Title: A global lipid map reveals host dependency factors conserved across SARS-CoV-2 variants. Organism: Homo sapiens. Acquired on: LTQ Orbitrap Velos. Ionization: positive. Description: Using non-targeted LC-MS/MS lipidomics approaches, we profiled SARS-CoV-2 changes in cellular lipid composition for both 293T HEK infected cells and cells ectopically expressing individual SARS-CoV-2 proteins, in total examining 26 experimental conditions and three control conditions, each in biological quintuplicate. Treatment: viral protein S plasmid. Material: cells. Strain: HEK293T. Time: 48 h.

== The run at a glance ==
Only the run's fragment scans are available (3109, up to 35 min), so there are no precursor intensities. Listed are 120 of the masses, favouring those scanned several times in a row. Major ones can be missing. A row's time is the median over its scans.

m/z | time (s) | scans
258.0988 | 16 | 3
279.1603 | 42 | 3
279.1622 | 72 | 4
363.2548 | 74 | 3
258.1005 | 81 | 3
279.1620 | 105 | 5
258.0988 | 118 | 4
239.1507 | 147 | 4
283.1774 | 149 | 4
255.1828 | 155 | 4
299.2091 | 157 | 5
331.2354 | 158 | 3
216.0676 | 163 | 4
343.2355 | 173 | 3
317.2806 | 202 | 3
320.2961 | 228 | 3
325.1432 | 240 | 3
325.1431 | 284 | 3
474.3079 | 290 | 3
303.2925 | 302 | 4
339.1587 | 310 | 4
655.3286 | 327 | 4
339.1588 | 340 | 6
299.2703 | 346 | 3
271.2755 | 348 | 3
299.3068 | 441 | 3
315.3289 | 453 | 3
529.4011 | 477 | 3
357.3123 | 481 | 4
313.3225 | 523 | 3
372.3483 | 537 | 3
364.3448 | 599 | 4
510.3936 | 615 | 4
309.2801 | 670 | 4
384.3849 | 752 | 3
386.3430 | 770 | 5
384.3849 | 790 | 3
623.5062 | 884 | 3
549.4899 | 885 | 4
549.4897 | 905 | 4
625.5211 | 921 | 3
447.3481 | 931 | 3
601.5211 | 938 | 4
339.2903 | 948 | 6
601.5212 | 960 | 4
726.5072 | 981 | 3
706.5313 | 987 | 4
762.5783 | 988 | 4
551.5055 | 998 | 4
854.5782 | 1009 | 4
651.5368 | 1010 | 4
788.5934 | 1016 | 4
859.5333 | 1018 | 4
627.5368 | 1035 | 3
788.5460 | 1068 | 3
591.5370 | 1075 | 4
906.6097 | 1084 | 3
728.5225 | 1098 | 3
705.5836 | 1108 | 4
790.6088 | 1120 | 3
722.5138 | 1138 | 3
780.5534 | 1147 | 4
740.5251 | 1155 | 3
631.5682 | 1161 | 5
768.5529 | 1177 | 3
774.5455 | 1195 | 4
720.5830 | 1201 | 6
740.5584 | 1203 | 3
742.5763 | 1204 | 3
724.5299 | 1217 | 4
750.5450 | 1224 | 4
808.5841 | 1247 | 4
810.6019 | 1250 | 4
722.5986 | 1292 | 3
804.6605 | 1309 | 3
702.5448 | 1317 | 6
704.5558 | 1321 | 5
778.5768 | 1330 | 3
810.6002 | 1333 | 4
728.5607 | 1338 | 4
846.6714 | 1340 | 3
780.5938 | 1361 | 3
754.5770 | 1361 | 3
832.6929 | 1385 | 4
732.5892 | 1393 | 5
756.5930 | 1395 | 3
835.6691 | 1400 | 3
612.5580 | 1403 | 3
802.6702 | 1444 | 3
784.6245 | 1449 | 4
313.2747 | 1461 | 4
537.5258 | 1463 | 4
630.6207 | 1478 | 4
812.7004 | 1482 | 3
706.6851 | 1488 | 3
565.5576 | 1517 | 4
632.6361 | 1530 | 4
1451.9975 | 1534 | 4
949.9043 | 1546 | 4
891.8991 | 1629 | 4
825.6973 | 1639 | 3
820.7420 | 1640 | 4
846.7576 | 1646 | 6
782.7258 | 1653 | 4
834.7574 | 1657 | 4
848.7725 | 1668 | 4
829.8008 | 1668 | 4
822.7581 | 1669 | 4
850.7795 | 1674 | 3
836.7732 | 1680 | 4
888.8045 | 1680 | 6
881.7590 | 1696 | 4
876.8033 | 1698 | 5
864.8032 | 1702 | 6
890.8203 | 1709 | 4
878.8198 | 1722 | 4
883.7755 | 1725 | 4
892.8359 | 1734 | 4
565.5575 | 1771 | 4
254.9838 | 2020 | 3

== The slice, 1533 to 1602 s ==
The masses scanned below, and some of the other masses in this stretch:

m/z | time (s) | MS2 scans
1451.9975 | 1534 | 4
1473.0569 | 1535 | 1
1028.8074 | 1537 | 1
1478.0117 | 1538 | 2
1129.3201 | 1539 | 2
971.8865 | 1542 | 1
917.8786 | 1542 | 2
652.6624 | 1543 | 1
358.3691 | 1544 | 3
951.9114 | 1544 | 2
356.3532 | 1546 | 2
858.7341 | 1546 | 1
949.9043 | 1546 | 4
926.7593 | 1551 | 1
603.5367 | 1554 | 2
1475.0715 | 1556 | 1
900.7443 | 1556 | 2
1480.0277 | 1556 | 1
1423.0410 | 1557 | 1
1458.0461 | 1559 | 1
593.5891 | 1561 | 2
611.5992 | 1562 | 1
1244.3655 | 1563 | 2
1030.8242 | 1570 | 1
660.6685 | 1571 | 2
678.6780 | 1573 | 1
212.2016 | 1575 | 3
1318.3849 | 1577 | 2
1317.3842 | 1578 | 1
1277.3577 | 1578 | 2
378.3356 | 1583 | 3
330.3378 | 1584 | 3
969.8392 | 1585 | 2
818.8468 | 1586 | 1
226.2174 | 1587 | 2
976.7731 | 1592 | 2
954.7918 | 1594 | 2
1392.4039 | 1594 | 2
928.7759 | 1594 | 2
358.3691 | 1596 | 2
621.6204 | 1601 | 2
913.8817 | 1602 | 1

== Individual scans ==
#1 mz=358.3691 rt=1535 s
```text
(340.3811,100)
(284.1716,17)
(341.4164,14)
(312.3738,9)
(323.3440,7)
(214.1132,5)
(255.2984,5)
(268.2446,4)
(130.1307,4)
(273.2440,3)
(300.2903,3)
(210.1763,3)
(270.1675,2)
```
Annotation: Best ion formula, uncertain: C22H48NO2+. A better scan would help confirm this.

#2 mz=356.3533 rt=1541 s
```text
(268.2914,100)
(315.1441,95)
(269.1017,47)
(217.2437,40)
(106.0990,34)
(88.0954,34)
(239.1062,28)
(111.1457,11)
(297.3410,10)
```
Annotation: Best ion formula, uncertain: C22H46NO2+. Much of the strong signal is not assigned to this ion.

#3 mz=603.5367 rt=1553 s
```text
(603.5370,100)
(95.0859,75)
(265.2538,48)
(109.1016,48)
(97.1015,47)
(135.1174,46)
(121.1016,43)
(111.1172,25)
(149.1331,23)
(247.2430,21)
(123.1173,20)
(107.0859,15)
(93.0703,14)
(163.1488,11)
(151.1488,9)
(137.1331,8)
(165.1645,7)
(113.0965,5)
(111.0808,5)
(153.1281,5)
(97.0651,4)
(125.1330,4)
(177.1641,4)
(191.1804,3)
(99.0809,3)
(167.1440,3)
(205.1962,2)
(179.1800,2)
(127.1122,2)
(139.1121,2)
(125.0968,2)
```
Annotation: The ion is C39H71O4+. Likely class: Glycerolipids.
Fragment ions:
m/z 93.0703 C7H9+
m/z 95.0859 C7H11+
m/z 97.0651 C6H9O+
m/z 97.1015 C7H13+
m/z 107.0859 C8H11+
m/z 109.1016 C8H13+
m/z 111.0808 C7H11O+
m/z 111.1172 C8H15+
m/z 113.0965 C7H13O+
m/z 121.1016 C9H13+
m/z 123.1173 C9H15+
m/z 125.1330 C9H17+
m/z 135.1174 C10H15+
m/z 137.1331 C10H17+
m/z 149.1331 C11H17+
m/z 151.1488 C11H19+
m/z 153.1281 C10H17O+
m/z 163.1488 C12H19+
m/z 165.1645 C12H21+
m/z 177.1641 C13H21+
m/z 191.1804 C14H23+
m/z 247.2430 C18H31+
m/z 265.2538 C18H33O+
m/z 603.5370 C39H71O4+ (precursor)

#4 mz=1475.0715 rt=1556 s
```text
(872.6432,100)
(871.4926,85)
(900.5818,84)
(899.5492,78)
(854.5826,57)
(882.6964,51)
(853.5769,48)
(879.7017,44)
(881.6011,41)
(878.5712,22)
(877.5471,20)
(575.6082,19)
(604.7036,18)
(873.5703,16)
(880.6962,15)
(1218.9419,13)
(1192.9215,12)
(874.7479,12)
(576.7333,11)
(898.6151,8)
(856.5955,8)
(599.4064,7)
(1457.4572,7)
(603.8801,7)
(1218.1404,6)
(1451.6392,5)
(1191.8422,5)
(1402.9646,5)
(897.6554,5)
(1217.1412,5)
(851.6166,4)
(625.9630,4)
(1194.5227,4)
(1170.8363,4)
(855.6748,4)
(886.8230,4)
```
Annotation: Best ion formula, uncertain: C81H154NO17P2+. A better scan would help confirm this. Much of the strong signal is not assigned to this ion.

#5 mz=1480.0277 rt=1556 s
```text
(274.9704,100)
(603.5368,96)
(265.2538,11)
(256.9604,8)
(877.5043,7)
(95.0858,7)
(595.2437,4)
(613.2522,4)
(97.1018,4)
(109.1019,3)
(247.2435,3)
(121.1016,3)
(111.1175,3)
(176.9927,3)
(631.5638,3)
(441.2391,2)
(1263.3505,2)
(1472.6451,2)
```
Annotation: Likely formula C81H150O17P2 ([M+Na]+, ion C81H150NaO17P2+). Likely class: Glycerophospholipids.
Fragment ions:
m/z 95.0858 C7H11+
m/z 256.9604 C3H8NaO8P2+
m/z 265.2538 C18H33O+
m/z 274.9704 C3H10NaO9P2+

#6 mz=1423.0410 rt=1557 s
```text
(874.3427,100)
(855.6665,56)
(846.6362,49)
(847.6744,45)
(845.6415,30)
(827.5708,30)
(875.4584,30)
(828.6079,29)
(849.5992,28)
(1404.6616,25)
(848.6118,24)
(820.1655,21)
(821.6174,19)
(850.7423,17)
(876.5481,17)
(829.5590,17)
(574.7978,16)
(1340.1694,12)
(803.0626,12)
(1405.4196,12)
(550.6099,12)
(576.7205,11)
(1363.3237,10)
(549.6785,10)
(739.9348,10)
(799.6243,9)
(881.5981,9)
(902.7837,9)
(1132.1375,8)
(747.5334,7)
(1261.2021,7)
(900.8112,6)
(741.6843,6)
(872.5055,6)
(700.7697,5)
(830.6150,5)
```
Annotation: Best ion formula, uncertain: C77H150NO17P2+. Much of the strong signal is not assigned to this ion.

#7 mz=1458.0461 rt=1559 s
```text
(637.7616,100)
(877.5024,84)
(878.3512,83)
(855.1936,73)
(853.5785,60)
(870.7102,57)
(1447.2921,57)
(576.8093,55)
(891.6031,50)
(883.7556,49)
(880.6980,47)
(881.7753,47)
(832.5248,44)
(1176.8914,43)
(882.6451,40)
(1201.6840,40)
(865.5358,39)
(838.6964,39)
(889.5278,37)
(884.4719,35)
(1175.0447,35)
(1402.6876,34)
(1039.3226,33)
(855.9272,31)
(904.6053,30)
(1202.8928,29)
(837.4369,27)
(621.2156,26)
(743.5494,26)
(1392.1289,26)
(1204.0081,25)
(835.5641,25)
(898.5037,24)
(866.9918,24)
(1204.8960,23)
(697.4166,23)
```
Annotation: Comes out with scan 5, and the two masses fit one molecule, C81H150O17P2, as [M+Na]+ there and [M+H]+ here. That would make the ion C81H151O17P2+.

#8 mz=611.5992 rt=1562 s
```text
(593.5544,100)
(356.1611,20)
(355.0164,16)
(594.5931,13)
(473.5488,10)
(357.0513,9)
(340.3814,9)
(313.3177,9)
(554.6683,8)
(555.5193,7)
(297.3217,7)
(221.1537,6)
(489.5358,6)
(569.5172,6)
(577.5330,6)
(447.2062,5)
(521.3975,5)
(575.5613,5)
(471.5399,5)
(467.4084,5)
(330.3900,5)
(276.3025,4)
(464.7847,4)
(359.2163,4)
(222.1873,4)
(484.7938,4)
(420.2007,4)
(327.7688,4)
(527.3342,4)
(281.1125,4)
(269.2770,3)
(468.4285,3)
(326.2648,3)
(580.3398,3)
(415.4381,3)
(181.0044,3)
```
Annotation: The ion is C39H79O4+. A better scan would help confirm this. Much of the strong signal is not assigned to this ion.

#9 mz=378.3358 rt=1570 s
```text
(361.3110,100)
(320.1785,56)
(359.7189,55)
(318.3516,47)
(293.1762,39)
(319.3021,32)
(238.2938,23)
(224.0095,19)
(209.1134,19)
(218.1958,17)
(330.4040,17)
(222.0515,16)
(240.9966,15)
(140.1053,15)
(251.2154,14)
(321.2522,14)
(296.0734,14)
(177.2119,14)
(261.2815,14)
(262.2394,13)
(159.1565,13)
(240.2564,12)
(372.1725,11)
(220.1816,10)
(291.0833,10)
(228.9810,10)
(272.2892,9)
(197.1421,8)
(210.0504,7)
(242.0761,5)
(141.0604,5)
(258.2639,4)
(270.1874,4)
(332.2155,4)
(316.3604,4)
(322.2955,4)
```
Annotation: Best ion formula, uncertain: C22H45NNaO2+. This ion alone may not settle the call. Much of the strong signal is not assigned to this ion.

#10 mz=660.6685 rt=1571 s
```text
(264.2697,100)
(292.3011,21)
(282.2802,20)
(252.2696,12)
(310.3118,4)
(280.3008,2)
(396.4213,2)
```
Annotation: ceramide; Cer 18:1;O2/26:0; C44H87NO3; [M+H-H2O]+.
Fragment ions:
m/z 252.2696 C17H34N+
m/z 264.2697 C18H34N+
m/z 282.2802 C18H36NO+
m/z 292.3011 C20H38N+
m/z 310.3118 C20H40NO+

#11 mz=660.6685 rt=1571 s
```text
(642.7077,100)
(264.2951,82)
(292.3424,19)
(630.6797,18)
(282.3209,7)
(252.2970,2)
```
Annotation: The ion is C44H86NO2+. A better scan would help confirm this. Much of the strong signal is not assigned to this ion.

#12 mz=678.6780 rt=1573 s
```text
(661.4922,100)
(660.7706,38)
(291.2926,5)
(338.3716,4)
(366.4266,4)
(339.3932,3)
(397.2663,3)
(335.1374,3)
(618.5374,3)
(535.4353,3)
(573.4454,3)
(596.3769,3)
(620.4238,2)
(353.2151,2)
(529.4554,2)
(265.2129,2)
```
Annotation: Best ion formula, uncertain: C44H88NO3+. A better scan would help confirm this. Much of the strong signal is not assigned to this ion.

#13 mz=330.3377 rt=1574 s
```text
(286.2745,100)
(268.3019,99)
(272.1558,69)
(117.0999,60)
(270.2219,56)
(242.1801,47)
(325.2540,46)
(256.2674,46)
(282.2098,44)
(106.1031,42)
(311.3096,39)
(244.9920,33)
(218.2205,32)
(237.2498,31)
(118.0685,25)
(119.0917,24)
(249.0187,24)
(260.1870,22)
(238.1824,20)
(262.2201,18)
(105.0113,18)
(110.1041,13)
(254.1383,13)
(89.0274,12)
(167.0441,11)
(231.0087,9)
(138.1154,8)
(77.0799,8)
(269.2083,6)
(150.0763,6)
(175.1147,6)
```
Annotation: The ion is C20H44NO2+. Much of the strong signal is not assigned to this ion.

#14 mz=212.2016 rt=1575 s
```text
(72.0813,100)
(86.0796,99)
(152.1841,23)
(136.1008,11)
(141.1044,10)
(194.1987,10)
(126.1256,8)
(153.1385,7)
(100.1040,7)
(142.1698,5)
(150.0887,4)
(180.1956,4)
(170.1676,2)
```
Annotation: Best ion formula, uncertain: C13H26NO+. Much of the strong signal is not assigned to this ion.

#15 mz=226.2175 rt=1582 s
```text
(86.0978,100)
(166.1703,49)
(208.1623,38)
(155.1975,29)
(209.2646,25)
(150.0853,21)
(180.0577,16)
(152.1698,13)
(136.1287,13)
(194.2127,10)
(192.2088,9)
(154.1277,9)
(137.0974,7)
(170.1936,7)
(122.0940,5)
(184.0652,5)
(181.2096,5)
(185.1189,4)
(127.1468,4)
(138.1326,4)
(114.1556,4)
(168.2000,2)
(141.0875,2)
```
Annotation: Best ion formula, uncertain: C14H28NO+. A better scan would help confirm this. Much of the strong signal is not assigned to this ion.

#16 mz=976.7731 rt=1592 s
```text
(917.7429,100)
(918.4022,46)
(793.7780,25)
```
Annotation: Best ion formula, uncertain: C56H108NNaO8P+. A better scan would help confirm this.

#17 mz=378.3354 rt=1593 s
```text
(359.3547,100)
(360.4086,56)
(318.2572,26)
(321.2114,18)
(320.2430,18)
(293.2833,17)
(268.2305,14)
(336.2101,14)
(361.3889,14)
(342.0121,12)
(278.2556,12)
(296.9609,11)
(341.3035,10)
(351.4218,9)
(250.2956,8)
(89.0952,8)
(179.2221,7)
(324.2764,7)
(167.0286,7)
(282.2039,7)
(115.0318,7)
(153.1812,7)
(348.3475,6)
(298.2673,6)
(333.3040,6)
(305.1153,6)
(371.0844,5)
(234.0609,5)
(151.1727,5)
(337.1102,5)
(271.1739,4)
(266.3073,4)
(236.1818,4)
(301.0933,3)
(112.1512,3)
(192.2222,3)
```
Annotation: Best ion formula, uncertain: C22H45NNaO2+. This ion alone may not settle the call. Much of the strong signal is not assigned to this ion.

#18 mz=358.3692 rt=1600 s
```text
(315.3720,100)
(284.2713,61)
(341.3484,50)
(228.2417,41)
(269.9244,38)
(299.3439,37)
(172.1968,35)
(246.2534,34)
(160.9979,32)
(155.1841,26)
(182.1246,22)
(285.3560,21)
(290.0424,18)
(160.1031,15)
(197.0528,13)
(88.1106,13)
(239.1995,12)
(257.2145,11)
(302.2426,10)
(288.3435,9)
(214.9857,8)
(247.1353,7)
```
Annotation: The ion is C22H48NO2+.

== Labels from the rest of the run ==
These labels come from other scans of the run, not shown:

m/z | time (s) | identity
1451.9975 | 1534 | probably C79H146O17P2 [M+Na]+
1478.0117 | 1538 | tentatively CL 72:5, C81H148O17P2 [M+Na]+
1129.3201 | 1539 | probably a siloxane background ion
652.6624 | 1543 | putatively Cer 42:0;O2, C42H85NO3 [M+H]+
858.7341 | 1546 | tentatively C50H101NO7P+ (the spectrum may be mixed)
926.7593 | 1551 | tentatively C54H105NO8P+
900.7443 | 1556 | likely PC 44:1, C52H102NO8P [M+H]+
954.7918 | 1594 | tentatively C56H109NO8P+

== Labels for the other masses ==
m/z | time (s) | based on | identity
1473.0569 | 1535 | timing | probably [M+NH4]+ of the molecule that gives 1478.0117 (tentatively CL 72:5)
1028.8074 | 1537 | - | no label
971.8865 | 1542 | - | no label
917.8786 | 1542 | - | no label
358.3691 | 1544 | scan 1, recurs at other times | tentatively C22H48NO2+ (perhaps background, or a peak's tail)
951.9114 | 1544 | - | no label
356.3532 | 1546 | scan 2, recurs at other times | tentatively C22H46NO2+ (the spectrum may be mixed) (perhaps background, or a peak's tail)
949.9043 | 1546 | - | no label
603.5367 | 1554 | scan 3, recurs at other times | C39H71O4+ (perhaps background, or a peak's tail)
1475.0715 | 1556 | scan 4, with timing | probably [M+NH4]+ of the molecule that gives 1480.0277 (C81H150O17P2)
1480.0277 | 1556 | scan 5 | probably C81H150O17P2 [M+Na]+
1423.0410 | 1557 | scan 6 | tentatively C77H150NO17P2+ (the spectrum may be mixed)
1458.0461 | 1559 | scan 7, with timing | probably [M+H]+ of the molecule that gives 1480.0277 (C81H150O17P2)
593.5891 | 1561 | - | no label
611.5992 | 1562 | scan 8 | probably C39H79O4+ (the spectrum may be mixed)
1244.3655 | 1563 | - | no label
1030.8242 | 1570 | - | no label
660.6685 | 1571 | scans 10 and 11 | Cer 18:1;O2/26:0, C44H87NO3 [M+H-H2O]+
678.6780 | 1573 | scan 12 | tentatively C44H88NO3+ (the spectrum may be mixed)
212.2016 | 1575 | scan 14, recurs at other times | tentatively C13H26NO+ (the spectrum may be mixed) (perhaps background, or a peak's tail)
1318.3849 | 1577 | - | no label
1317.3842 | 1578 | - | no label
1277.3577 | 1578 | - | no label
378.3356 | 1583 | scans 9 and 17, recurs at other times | tentatively C22H45NNaO2+ (the spectrum may be mixed) (perhaps background, or a peak's tail)
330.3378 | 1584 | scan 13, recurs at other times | probably C20H44NO2+ (the spectrum may be mixed) (perhaps background, or a peak's tail)
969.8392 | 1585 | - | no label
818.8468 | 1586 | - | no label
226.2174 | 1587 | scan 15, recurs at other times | tentatively C14H28NO+ (the spectrum may be mixed) (perhaps background, or a peak's tail)
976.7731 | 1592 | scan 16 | tentatively C56H108NNaO8P+
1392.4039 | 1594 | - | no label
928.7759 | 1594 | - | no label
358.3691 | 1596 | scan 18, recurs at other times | probably C22H48NO2+ (perhaps background, or a peak's tail)
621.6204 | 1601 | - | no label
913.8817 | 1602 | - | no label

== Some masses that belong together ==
- At 1538 s, 2 masses probably come from one molecule, tentatively CL 72:5 (C81H148O17P2): 1478.0117 [M+Na]+ and 1473.0569 [M+NH4]+.
- At 1556 s, 3 masses probably come from one molecule, C81H150O17P2: 1480.0277 [M+Na]+, 1458.0461 [M+H]+ and 1475.0715 [M+NH4]+.